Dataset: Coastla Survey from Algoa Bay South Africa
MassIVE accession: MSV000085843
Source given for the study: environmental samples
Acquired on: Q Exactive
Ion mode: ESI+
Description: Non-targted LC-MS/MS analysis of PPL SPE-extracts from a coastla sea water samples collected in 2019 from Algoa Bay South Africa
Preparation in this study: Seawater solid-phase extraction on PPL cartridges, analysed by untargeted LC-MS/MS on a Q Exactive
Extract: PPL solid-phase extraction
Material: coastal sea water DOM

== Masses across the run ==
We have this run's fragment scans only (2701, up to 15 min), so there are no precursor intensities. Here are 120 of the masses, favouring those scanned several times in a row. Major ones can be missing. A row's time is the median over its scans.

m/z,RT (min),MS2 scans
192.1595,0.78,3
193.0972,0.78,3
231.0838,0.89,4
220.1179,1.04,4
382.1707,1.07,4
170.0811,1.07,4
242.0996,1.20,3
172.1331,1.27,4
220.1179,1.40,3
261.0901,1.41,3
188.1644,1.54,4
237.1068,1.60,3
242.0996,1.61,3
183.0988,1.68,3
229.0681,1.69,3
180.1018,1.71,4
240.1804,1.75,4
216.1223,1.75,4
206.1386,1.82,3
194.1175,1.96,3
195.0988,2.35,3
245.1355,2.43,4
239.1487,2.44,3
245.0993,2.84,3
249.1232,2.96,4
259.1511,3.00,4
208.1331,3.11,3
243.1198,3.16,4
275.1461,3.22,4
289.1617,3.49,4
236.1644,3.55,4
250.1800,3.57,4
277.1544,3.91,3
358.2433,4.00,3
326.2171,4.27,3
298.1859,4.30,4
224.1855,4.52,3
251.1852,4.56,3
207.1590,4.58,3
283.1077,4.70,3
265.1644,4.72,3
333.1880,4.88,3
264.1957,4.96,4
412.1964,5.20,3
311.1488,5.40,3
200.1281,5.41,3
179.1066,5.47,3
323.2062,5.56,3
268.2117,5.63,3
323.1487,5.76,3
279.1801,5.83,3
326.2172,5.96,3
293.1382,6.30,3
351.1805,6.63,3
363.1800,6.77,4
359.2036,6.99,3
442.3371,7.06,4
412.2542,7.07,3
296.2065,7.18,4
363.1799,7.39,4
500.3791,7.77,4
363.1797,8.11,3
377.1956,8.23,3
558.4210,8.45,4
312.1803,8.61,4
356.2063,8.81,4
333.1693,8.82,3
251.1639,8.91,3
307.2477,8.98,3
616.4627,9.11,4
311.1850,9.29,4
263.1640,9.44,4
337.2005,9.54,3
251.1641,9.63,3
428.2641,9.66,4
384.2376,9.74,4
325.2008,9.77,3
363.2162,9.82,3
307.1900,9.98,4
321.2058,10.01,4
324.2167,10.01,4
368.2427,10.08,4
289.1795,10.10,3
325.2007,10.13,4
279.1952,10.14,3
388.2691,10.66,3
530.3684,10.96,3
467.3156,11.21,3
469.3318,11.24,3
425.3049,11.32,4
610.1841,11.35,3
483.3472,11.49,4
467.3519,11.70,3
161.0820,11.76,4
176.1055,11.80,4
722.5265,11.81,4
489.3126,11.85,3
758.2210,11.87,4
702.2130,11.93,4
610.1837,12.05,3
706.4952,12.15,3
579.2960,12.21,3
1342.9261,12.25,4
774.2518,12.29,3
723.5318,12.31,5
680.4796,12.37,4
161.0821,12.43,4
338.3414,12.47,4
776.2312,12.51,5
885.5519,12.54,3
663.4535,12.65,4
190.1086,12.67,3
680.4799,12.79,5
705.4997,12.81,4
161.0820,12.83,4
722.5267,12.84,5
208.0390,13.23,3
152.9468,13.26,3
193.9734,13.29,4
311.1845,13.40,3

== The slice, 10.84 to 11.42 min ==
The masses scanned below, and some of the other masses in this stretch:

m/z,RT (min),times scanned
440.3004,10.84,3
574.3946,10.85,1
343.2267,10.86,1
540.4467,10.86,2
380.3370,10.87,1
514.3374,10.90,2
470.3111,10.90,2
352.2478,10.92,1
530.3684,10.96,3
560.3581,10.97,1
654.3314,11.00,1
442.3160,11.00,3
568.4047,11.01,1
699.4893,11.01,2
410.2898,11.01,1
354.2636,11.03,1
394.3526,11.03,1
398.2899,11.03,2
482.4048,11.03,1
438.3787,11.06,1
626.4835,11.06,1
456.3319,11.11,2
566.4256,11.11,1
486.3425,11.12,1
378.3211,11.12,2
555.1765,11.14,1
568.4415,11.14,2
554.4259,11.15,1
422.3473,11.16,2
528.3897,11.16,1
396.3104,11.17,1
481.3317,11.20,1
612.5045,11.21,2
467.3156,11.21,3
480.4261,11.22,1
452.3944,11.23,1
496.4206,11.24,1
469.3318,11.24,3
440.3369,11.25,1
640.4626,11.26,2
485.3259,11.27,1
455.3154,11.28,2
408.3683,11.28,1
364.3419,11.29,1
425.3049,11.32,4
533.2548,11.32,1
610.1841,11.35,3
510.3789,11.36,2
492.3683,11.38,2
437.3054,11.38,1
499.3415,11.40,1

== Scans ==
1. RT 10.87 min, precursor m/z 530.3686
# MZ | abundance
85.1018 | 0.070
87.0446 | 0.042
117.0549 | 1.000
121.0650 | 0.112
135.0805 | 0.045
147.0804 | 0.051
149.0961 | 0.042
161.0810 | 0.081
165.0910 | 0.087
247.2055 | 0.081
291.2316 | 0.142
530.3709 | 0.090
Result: [M+NH4]+ of C28H48O8; a weak lead is CCCCCCCCCc1ccc(OCCOCCOCCOCCOCCOCC(=O)OC)cc1 or something close to it.
Peak assignments:
85.1018: C6H13+
87.0446: C4H7O2+
117.0549: C5H9O3+
121.0650: C8H9O+
135.0805: C9H11O+
147.0804: C10H11O+
149.0961: C10H13O+
161.0810: C7H13O4+
165.0910: C10H13O2+
247.2055: C17H27O+
291.2316: C19H31O2+
530.3709: precursor
Possible structures for C28H48O8 [M+NH4]+ (probability):
CCCCCCCCCc1ccc(OCCOCCOCCOCCOCCOCC(=O)OC)cc1 27%
CCCCCCC(C)(C)c1ccc(OCCOCCOCCOCCOCCOCC(=O)OC)cc1 (in silico) 9%
other 64%

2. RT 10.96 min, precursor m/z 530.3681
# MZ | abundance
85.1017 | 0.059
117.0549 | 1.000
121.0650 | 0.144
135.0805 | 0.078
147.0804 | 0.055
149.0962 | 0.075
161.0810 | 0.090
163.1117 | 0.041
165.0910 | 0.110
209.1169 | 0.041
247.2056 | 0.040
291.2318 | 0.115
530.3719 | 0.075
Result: [M+NH4]+ of C28H48O8; a weak lead is CCCCCCCCCc1ccc(OCCOCCOCCOCCOCCOCC(=O)OC)cc1 or something close to it.
Peak assignments:
85.1017: C6H13+
117.0549: C5H9O3+
121.0650: C8H9O+
135.0805: C9H11O+
147.0804: C10H11O+
149.0962: C10H13O+
161.0810: C7H13O4+
163.1117: C11H15O+
165.0910: C10H13O2+
209.1169: C12H17O3+
247.2056: C17H27O+
291.2318: C19H31O2+
530.3719: precursor
Possible structures for C28H48O8 [M+NH4]+ (probability):
CCCCCCCCCc1ccc(OCCOCCOCCOCCOCCOCC(=O)OC)cc1 27%
CCCCCCC(C)(C)c1ccc(OCCOCCOCCOCCOCCOCC(=O)OC)cc1 (in silico) 9%
other 64%

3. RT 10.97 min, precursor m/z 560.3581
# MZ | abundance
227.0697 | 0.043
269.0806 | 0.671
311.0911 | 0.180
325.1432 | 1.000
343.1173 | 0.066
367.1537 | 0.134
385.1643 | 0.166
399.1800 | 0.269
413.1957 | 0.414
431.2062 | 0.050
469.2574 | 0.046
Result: C32H50NO7+; most likely C32H46O7 as [M+NH4]+. No structure assigned. Much of the strong signal is not assigned to this ion.

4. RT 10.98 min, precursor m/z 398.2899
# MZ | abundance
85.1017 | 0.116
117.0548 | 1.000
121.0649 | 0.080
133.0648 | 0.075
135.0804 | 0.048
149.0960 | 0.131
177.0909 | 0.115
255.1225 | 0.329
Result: C22H40NO5+; most likely C22H36O5 as [M+NH4]+. No structure assigned. Likely class: Phenol ethers.
Peak assignments:
85.1017: C6H13+
117.0548: C5H9O3+
121.0649: C8H9O+
133.0648: C9H9O+
135.0804: C9H11O+
149.0960: C10H13O+
177.0909: C11H13O2+
255.1225: C13H19O5+ (loss of C9H21N)

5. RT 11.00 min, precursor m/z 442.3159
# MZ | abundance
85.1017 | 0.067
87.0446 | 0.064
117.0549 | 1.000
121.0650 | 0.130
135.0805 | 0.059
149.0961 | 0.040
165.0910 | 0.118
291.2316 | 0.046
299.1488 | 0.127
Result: C24H44NO6+; most likely C24H40O6 as [M+NH4]+. No structure assigned. Likely class: Phenol ethers.
Peak assignments:
85.1017: C6H13+
87.0446: C4H7O2+
117.0549: C5H9O3+
121.0650: C8H9O+
135.0805: C9H11O+
149.0961: C10H13O+
165.0910: C10H13O2+
291.2316: C19H31O2+ (loss of C5H13NO4)
299.1488: C15H23O6+ (loss of C9H21N)
Possible structures for C24H40O6 [M+NH4]+ (probability):
CCCCCCCCCc1ccc(OCCOCCOCCOCC(=O)OC)cc1 43%
CCCCCCC(C)(C)c1ccc(OCCOCCOCCOCC(=O)OC)cc1 (in silico) 4%
other 53%

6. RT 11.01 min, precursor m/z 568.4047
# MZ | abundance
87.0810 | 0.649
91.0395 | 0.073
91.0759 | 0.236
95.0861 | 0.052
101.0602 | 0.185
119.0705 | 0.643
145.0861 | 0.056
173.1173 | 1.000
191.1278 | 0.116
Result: C28H58NO10+; most likely C28H54O10 as [M+NH4]+. No structure assigned. A better scan would help confirm this.
Peak assignments:
87.0810: C5H11O+
91.0395: C3H7O3+
91.0759: C4H11O2+
95.0861: C7H11+
101.0602: C5H9O2+
119.0705: C5H11O3+
145.0861: C7H13O3+
173.1173: C9H17O3+
191.1278: C9H19O4+
Possible structures for C28H54O10 [M+NH4]+ (probability):
CCCCCCCCCCCC(=O)OCCOCCOCCOCCOCCOCCOCCC(=O)OC 6%
CCCCCCCCCCCC(=O)OCCOCCOCCOCCOCCOCCOCCOC(C)=O 4%
other 90%

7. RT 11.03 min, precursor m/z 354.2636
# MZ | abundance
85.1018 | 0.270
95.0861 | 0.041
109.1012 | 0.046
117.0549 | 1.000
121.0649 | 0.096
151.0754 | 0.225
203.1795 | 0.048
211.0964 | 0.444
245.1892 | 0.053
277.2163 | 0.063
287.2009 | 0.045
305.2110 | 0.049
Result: C20H36NO4+; most likely C20H32O4 as [M+NH4]+. No structure assigned.
Peak assignments:
85.1018: C6H13+
95.0861: C7H11+
109.1012: C8H13+
117.0549: C5H9O3+
121.0649: C8H9O+
151.0754: C9H11O2+
203.1795: C15H23+ (loss of C5H13NO4)
211.0964: C11H15O4+ (loss of C9H21N)
245.1892: C17H25O+
277.2163: C18H29O2+ (loss of C2H7NO2)
287.2009: C19H27O2+
305.2110: C19H29O3+

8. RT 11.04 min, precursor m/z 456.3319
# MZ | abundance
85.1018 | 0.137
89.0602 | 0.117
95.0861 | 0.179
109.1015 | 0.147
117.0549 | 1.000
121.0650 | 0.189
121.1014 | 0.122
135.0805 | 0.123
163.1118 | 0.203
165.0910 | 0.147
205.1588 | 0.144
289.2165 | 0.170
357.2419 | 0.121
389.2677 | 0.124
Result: Tentative composition C25H46NO6+.
Peak assignments:
85.1018: C6H13+
95.0861: C7H11+
109.1015: C8H13+
117.0549: C5H9O3+
121.0650: C8H9O+
135.0805: C9H11O+
163.1118: C11H15O+
165.0910: C10H13O2+
205.1588: C14H21O+
357.2419: C23H33O3+
389.2677: C24H37O4+

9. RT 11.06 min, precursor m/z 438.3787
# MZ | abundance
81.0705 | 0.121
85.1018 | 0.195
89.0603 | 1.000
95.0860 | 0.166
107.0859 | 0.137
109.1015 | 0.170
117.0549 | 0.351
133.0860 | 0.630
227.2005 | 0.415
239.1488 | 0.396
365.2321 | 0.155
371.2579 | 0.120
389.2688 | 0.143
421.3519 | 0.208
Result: C23H52NO6+; most likely C23H48O6 as [M+NH4]+. No structure assigned. Likely class: Organooxygen compounds.
Peak assignments:
81.0705: C6H9+
85.1018: C6H13+
95.0860: C7H11+
107.0859: C8H11+
109.1015: C8H13+
117.0549: C5H9O3+
227.2005: C14H27O2+
239.1488: C10H23O6+ (loss of C13H29N)
421.3519: C23H49O6+ (loss of NH3)

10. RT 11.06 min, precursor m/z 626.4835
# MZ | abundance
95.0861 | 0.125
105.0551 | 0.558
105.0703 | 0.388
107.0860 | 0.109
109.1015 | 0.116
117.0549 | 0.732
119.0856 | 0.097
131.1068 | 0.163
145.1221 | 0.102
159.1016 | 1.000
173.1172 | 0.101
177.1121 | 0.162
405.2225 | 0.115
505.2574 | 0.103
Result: Tentative composition C32H68NO10+. This spectrum alone may not be enough to confirm it.
Peak assignments:
95.0861: C7H11+
105.0551: C4H9O3+
105.0703: C8H9+
107.0860: C8H11+
109.1015: C8H13+
117.0549: C5H9O3+
119.0856: C9H11+
131.1068: C7H15O2+
145.1221: C8H17O2+
159.1016: C8H15O3+
173.1172: C9H17O3+
177.1121: C8H17O4+
Possible structures (probability):
C=COCCOCCOCCOCCOCCOCCOCCOCCOCCOCCCCCCCCCCCC as [M+NH4]+ 10%
CCCCCCCCCCCCOCCOCCOCCOCCOCCOCCOCCOCCOCCOCCN as [M+H]+ 4%
other 86%

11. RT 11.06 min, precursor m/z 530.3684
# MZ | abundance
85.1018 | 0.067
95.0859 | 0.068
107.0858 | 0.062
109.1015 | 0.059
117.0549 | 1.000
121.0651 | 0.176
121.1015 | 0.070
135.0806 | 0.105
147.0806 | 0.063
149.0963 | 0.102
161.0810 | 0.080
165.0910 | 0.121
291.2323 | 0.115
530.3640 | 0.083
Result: [M+NH4]+ of C28H48O8; a weak lead is CCCCCCCCCc1ccc(OCCOCCOCCOCCOCCOCC(=O)OC)cc1 or something close to it.
Peak assignments:
85.1018: C6H13+
95.0859: C7H11+
107.0858: C8H11+
109.1015: C8H13+
117.0549: C5H9O3+
121.0651: C8H9O+
135.0806: C9H11O+
147.0806: C10H11O+
149.0963: C10H13O+
161.0810: C7H13O4+
165.0910: C10H13O2+
291.2323: C19H31O2+
530.3640: precursor
Possible structures for C28H48O8 [M+NH4]+ (probability):
CCCCCCCCCc1ccc(OCCOCCOCCOCCOCCOCC(=O)OC)cc1 27%
CCCCCCCCCc1ccc(OCCOCCOCCOCCOCCOCCC(=O)O)cc1 4%
other 69%

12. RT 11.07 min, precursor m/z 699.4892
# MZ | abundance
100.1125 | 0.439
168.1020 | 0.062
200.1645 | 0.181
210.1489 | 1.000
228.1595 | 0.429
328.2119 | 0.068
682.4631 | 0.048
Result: Enniatin A, C36H63N3O9, [M+NH4]+, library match (level 2). SMILES CCC(C)C1C(=O)OC(C(C)C)C(=O)N(C)C(C(C)CC)C(=O)OC(C(C)C)C(=O)N(C)C(C(C)CC)C(=O)OC(C(C)C)C(=O)N1C A positional isomer or stereoisomer could give the same spectrum. Compound class: Organic acids and derivatives / Peptidomimetics.
Peak assignments:
100.1125: C6H14N+
200.1645: C11H22NO2+
210.1489: C12H20NO2+
228.1595: C12H22NO3+
328.2119: C17H30NO5+
682.4631: C36H64N3O9+ (loss of NH3)

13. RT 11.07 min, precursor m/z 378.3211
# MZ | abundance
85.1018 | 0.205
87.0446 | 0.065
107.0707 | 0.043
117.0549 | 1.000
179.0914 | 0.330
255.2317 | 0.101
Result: [M+NH4]+ of C20H40O5; a weak lead is methyl 2-[2-(2-tridecoxyethoxy)ethoxy]acetate, CCCCCCCCCCCCCOCCOCCOCC(=O)OC or something close to it.
Peak assignments:
85.1018: C6H13+
87.0446: C4H7O2+
107.0707: C4H11O3+
117.0549: C5H9O3+
179.0914: C7H15O5+ (loss of C13H29N)

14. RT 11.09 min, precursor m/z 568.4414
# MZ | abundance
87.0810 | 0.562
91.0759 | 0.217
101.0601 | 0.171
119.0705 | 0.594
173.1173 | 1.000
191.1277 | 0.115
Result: Small ions: 173.1173 C9H17O3+, 119.0705 C5H11O3+, 101.0601 C5H9O2+, 91.0759 C4H11O2+. No formula scored well. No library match.

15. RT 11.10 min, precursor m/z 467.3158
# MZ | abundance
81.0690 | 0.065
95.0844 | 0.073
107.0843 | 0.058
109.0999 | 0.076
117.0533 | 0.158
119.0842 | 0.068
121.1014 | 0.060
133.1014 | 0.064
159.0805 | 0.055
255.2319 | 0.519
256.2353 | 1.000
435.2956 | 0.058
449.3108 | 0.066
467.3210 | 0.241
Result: Composition C30H43O4+; not identified further. A better scan would help confirm this. Much of the strong signal is not assigned to this ion.

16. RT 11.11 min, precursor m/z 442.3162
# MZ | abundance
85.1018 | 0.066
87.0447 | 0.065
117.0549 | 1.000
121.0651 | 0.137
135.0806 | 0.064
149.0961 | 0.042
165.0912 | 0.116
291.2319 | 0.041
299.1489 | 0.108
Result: [M+NH4]+ of C24H40O6; a weak lead is CCCCCCCCCc1ccc(OCCOCCOCCOCC(=O)OC)cc1 or something close to it. Likely class: Phenol ethers.
Peak assignments:
85.1018: C6H13+
87.0447: C4H7O2+
117.0549: C5H9O3+
121.0651: C8H9O+
135.0806: C9H11O+
149.0961: C10H13O+
165.0912: C10H13O2+
291.2319: C19H31O2+ (loss of C5H13NO4)
299.1489: C15H23O6+ (loss of C9H21N)
Possible structures for C24H40O6 [M+NH4]+ (probability):
CCCCCCCCCc1ccc(OCCOCCOCCOCC(=O)OC)cc1 43%
CCCCCCC(C)(C)c1ccc(OCCOCCOCCOCC(=O)OC)cc1 (in silico) 4%
other 53%

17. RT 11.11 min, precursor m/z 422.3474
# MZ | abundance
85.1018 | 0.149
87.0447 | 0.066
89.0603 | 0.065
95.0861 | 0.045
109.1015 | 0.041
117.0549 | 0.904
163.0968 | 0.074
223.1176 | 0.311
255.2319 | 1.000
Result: Composition C22H48NO6+; not identified further. Likely class: Fatty Acyls.
Peak assignments:
85.1018: C6H13+
87.0447: C4H7O2+
95.0861: C7H11+
109.1015: C8H13+
117.0549: C5H9O3+
163.0968: C7H15O4+
223.1176: C9H19O6+ (loss of C13H29N)

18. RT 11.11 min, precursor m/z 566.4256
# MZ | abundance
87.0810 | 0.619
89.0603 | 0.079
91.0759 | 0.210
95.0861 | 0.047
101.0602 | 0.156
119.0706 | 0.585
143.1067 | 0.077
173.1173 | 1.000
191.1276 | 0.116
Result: Small ions: 173.1173 C9H17O3+, 143.1067 C8H15O2+, 119.0706 C5H11O3+, 101.0602 C5H9O2+. No formula scored well. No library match.

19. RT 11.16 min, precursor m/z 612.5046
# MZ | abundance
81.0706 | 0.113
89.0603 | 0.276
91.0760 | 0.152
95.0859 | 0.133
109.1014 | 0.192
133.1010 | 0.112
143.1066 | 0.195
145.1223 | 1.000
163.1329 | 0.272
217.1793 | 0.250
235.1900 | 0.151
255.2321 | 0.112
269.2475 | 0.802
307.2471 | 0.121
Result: C32H70NO9+; most likely C32H66O9 as [M+NH4]+. No structure assigned.
Peak assignments:
81.0706: C6H9+
91.0760: C4H11O2+
95.0859: C7H11+
109.1014: C8H13+
143.1066: C8H15O2+
145.1223: C8H17O2+
163.1329: C8H19O3+
217.1793: C12H25O3+
235.1900: C12H27O4+
255.2321: C16H31O2+
269.2475: C17H33O2+
307.2471: C16H35O5+
Possible structures for C32H66O9 [M+NH4]+ (probability):
CCC(O)COC(CC)COC(CC)COC(CC)COC(CC)COC(CC)COC(CC)COC(CC)CO 14%
OCCCCOCCCCOCCCCOCCCCOCCCCOCCCCOCCCCOCCCCO 13%
other 73%

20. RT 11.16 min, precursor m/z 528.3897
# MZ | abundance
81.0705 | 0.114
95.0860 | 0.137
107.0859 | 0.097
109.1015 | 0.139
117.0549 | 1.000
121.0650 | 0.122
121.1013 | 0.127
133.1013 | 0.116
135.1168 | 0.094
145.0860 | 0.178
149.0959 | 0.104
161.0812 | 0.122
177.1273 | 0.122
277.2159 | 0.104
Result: C29H54NO7+; most likely C29H50O7 as [M+NH4]+. No structure assigned.
Peak assignments:
81.0705: C6H9+
95.0860: C7H11+
107.0859: C8H11+
109.1015: C8H13+
117.0549: C5H9O3+
121.0650: C8H9O+
135.1168: C10H15+
145.0860: C7H13O3+
149.0959: C10H13O+
161.0812: C7H13O4+
177.1273: C12H17O+
277.2159: C18H29O2+

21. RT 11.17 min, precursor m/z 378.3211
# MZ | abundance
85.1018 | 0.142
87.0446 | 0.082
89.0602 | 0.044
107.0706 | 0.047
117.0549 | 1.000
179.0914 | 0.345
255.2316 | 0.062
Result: [M+NH4]+ of C20H40O5; a weak lead is methyl 2-[2-(2-tridecoxyethoxy)ethoxy]acetate, CCCCCCCCCCCCCOCCOCCOCC(=O)OC or something close to it.
Peak assignments:
85.1018: C6H13+
87.0446: C4H7O2+
107.0706: C4H11O3+
117.0549: C5H9O3+
179.0914: C7H15O5+ (loss of C13H29N)

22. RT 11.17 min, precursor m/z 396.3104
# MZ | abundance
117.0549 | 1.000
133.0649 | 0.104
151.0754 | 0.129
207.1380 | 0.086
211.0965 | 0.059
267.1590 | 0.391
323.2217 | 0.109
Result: Composition C23H42NO4+; not identified further. Likely class: Benzene and substituted derivatives.
Peak assignments:
117.0549: C5H9O3+
133.0649: C9H9O+
151.0754: C9H11O2+
207.1380: C13H19O2+ (loss of C10H23NO2)
211.0965: C11H15O4+ (loss of C12H27N)
267.1590: C15H23O4+ (loss of C8H19N)
323.2217: C19H31O4+ (loss of C4H11N)

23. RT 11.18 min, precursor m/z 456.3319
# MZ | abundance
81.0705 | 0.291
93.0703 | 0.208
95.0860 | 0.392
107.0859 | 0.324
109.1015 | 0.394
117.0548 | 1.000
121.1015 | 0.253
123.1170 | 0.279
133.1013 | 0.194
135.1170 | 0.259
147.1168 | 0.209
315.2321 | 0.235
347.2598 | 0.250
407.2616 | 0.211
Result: C25H46NO6+; most likely C25H42O6 as [M+NH4]+. No structure assigned.
Peak assignments:
81.0705: C6H9+
93.0703: C7H9+
95.0860: C7H11+
107.0859: C8H11+
109.1015: C8H13+
117.0548: C5H9O3+
123.1170: C9H15+
135.1170: C10H15+
147.1168: C11H15+

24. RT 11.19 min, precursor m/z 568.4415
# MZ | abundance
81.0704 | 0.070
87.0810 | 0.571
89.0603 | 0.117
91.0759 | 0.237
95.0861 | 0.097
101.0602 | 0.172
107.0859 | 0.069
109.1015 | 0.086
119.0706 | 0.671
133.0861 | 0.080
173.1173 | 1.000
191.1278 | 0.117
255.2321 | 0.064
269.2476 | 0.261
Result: Tentative composition C29H62NO9+. This spectrum alone may not be enough to confirm it.
Peak assignments:
81.0704: C6H9+
87.0810: C5H11O+
89.0603: C4H9O2+
91.0759: C4H11O2+
95.0861: C7H11+
101.0602: C5H9O2+
107.0859: C8H11+
109.1015: C8H13+
119.0706: C5H11O3+
173.1173: C9H17O3+
191.1278: C9H19O4+
255.2321: C16H31O2+
269.2476: C17H33O2+
Possible structures for C29H58O9 [M+NH4]+ (probability):
CCCCCCCCCCCCCOCCOCCOCCOCCOCCOCCOCCC(=O)OC 6%
CCCCCCCCCCCCOCCOCCOCCOCCOCCOCCOCCC(=O)OCC 5%
other 89%

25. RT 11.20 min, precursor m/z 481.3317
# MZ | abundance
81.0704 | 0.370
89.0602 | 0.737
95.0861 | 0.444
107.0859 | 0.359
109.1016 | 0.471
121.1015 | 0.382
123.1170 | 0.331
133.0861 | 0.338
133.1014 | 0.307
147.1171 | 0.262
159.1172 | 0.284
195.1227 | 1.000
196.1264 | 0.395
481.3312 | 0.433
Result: Tentative composition C31H45O4+. This ion alone may not settle the call.
Peak assignments:
81.0704: C6H9+
95.0861: C7H11+
107.0859: C8H11+
109.1016: C8H13+
123.1170: C9H15+
147.1171: C11H15+
159.1172: C12H15+
481.3312: precursor

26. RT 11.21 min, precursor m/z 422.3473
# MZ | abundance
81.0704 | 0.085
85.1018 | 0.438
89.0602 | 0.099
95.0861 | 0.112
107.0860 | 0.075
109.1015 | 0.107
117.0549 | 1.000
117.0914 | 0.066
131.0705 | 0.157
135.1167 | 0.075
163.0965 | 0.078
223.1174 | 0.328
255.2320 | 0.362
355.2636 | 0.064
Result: C22H48NO6+; most likely C22H44O6 as [M+NH4]+. No structure assigned. A better scan would help confirm this.
Peak assignments:
81.0704: C6H9+
85.1018: C6H13+
95.0861: C7H11+
107.0860: C8H11+
109.1015: C8H13+
117.0549: C5H9O3+
117.0914: C6H13O2+
131.0705: C6H11O3+
135.1167: C10H15+
163.0965: C7H15O4+
223.1174: C9H19O6+ (loss of C13H29N)
Possible structures for C22H44O6 [M+NH4]+ (probability):
methyl 2-[2-[2-(2-tridecoxyethoxy)ethoxy]ethoxy]acetate, CCCCCCCCCCCCCOCCOCCOCCOCC(=O)OC 25%
other 75%

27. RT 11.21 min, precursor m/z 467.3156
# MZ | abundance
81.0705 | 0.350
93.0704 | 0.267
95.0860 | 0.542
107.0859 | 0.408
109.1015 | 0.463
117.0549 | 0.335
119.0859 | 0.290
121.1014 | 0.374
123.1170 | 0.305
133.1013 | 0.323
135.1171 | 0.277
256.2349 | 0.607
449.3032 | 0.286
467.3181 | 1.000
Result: Composition C30H43O4+; not identified further.
Peak assignments:
81.0705: C6H9+
93.0704: C7H9+
95.0860: C7H11+
107.0859: C8H11+
109.1015: C8H13+
117.0549: C5H9O3+
119.0859: C9H11+
123.1170: C9H15+
135.1171: C10H15+
467.3181: precursor

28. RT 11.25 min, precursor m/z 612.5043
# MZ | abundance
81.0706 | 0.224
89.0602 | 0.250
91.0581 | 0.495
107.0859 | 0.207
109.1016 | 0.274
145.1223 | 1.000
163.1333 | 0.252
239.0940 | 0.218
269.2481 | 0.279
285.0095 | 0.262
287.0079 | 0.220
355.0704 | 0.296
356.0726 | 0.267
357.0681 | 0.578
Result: C32H70NO9+; most likely C32H66O9 as [M+NH4]+. No structure assigned. A better scan would help confirm this.
Peak assignments:
81.0706: C6H9+
107.0859: C8H11+
109.1016: C8H13+
145.1223: C8H17O2+
163.1333: C8H19O3+
269.2481: C17H33O2+
Possible structures for C32H66O9 [M+NH4]+ (probability):
CCC(O)COC(CC)COC(CC)COC(CC)COC(CC)COC(CC)COC(CC)COC(CC)CO 7%
OCCCCOCCCCOCCCCOCCCCOCCCCOCCCCOCCCCOCCCCO 5%
other 88%

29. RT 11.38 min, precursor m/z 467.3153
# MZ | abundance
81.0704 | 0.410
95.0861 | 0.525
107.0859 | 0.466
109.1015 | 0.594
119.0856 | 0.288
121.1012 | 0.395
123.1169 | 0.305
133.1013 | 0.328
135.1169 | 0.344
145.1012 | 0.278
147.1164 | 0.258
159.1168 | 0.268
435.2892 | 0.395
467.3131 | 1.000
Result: Composition C30H43O4+; not identified further.
Peak assignments:
81.0704: C6H9+
95.0861: C7H11+
107.0859: C8H11+
109.1015: C8H13+
119.0856: C9H11+
123.1169: C9H15+
135.1169: C10H15+
145.1012: C11H13+
147.1164: C11H15+
159.1168: C12H15+
435.2892: C29H39O3+ (loss of CH4O)
467.3131: precursor

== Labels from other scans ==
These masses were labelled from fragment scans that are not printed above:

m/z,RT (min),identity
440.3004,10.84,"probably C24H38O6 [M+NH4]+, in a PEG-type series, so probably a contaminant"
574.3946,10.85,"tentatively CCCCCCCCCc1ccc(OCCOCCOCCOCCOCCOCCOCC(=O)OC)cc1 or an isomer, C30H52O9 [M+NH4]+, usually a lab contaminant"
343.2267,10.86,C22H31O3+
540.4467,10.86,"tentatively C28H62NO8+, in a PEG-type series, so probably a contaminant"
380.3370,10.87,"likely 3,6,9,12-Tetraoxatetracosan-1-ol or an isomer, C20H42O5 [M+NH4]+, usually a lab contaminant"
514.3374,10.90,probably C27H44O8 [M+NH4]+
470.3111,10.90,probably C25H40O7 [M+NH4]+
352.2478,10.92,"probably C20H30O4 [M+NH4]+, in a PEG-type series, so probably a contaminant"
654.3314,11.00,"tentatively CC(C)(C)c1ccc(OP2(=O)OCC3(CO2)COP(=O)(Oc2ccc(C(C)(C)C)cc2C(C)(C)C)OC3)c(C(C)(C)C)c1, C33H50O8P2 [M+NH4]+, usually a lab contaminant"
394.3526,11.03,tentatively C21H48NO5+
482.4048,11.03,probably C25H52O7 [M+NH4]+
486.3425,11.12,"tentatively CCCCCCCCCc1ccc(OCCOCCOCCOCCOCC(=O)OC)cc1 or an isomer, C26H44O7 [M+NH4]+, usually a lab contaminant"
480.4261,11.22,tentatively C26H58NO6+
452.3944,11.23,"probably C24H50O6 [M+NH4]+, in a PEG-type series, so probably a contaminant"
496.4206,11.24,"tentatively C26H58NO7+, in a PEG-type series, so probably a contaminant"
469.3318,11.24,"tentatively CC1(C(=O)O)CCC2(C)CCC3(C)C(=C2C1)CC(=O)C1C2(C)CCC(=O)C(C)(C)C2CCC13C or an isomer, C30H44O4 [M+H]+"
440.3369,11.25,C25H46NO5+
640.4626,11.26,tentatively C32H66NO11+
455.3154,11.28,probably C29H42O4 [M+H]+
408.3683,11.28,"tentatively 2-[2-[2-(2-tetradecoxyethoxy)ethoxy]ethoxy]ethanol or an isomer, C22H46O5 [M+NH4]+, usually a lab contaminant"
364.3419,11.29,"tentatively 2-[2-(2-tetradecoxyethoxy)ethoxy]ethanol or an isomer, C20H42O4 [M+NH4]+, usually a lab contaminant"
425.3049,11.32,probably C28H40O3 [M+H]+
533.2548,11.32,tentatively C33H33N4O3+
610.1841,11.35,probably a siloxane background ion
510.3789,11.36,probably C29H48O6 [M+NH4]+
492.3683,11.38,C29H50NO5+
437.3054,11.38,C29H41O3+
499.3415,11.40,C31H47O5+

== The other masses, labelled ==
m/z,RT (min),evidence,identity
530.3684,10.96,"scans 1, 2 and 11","tentatively CCCCCCCCCc1ccc(OCCOCCOCCOCCOCCOCC(=O)OC)cc1 or an isomer, C28H48O8 [M+NH4]+, usually a lab contaminant"
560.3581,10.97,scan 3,probably C32H46O7 [M+NH4]+ (the spectrum may be mixed)
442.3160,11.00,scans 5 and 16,"tentatively CCCCCCCCCc1ccc(OCCOCCOCCOCC(=O)OC)cc1 or an isomer, C24H40O6 [M+NH4]+, usually a lab contaminant"
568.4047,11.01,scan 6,probably C28H54O10 [M+NH4]+
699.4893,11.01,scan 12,"putatively Enniatin A or an isomer, C36H63N3O9 [M+NH4]+"
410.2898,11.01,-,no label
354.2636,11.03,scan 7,"probably C20H32O4 [M+NH4]+, in a PEG-type series, so probably a contaminant"
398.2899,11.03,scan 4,"probably C22H36O5 [M+NH4]+, in a PEG-type series, so probably a contaminant"
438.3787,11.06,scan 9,probably C23H48O6 [M+NH4]+
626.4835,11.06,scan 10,tentatively C32H68NO10+
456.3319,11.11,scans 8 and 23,probably C25H42O6 [M+NH4]+
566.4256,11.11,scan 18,no label
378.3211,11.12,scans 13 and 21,"tentatively methyl 2-[2-(2-tridecoxyethoxy)ethoxy]acetate or an isomer, C20H40O5 [M+NH4]+, usually a lab contaminant"
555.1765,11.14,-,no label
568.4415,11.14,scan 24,tentatively C29H62NO9+
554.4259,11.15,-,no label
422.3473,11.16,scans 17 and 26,probably C22H44O6 [M+NH4]+
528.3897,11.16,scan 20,probably C29H50O7 [M+NH4]+
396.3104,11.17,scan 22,C23H42NO4+
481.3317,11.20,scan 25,tentatively C31H45O4+
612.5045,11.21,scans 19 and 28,probably C32H66O9 [M+NH4]+
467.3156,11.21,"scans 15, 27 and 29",probably C30H43O4+ (the spectrum may be mixed)
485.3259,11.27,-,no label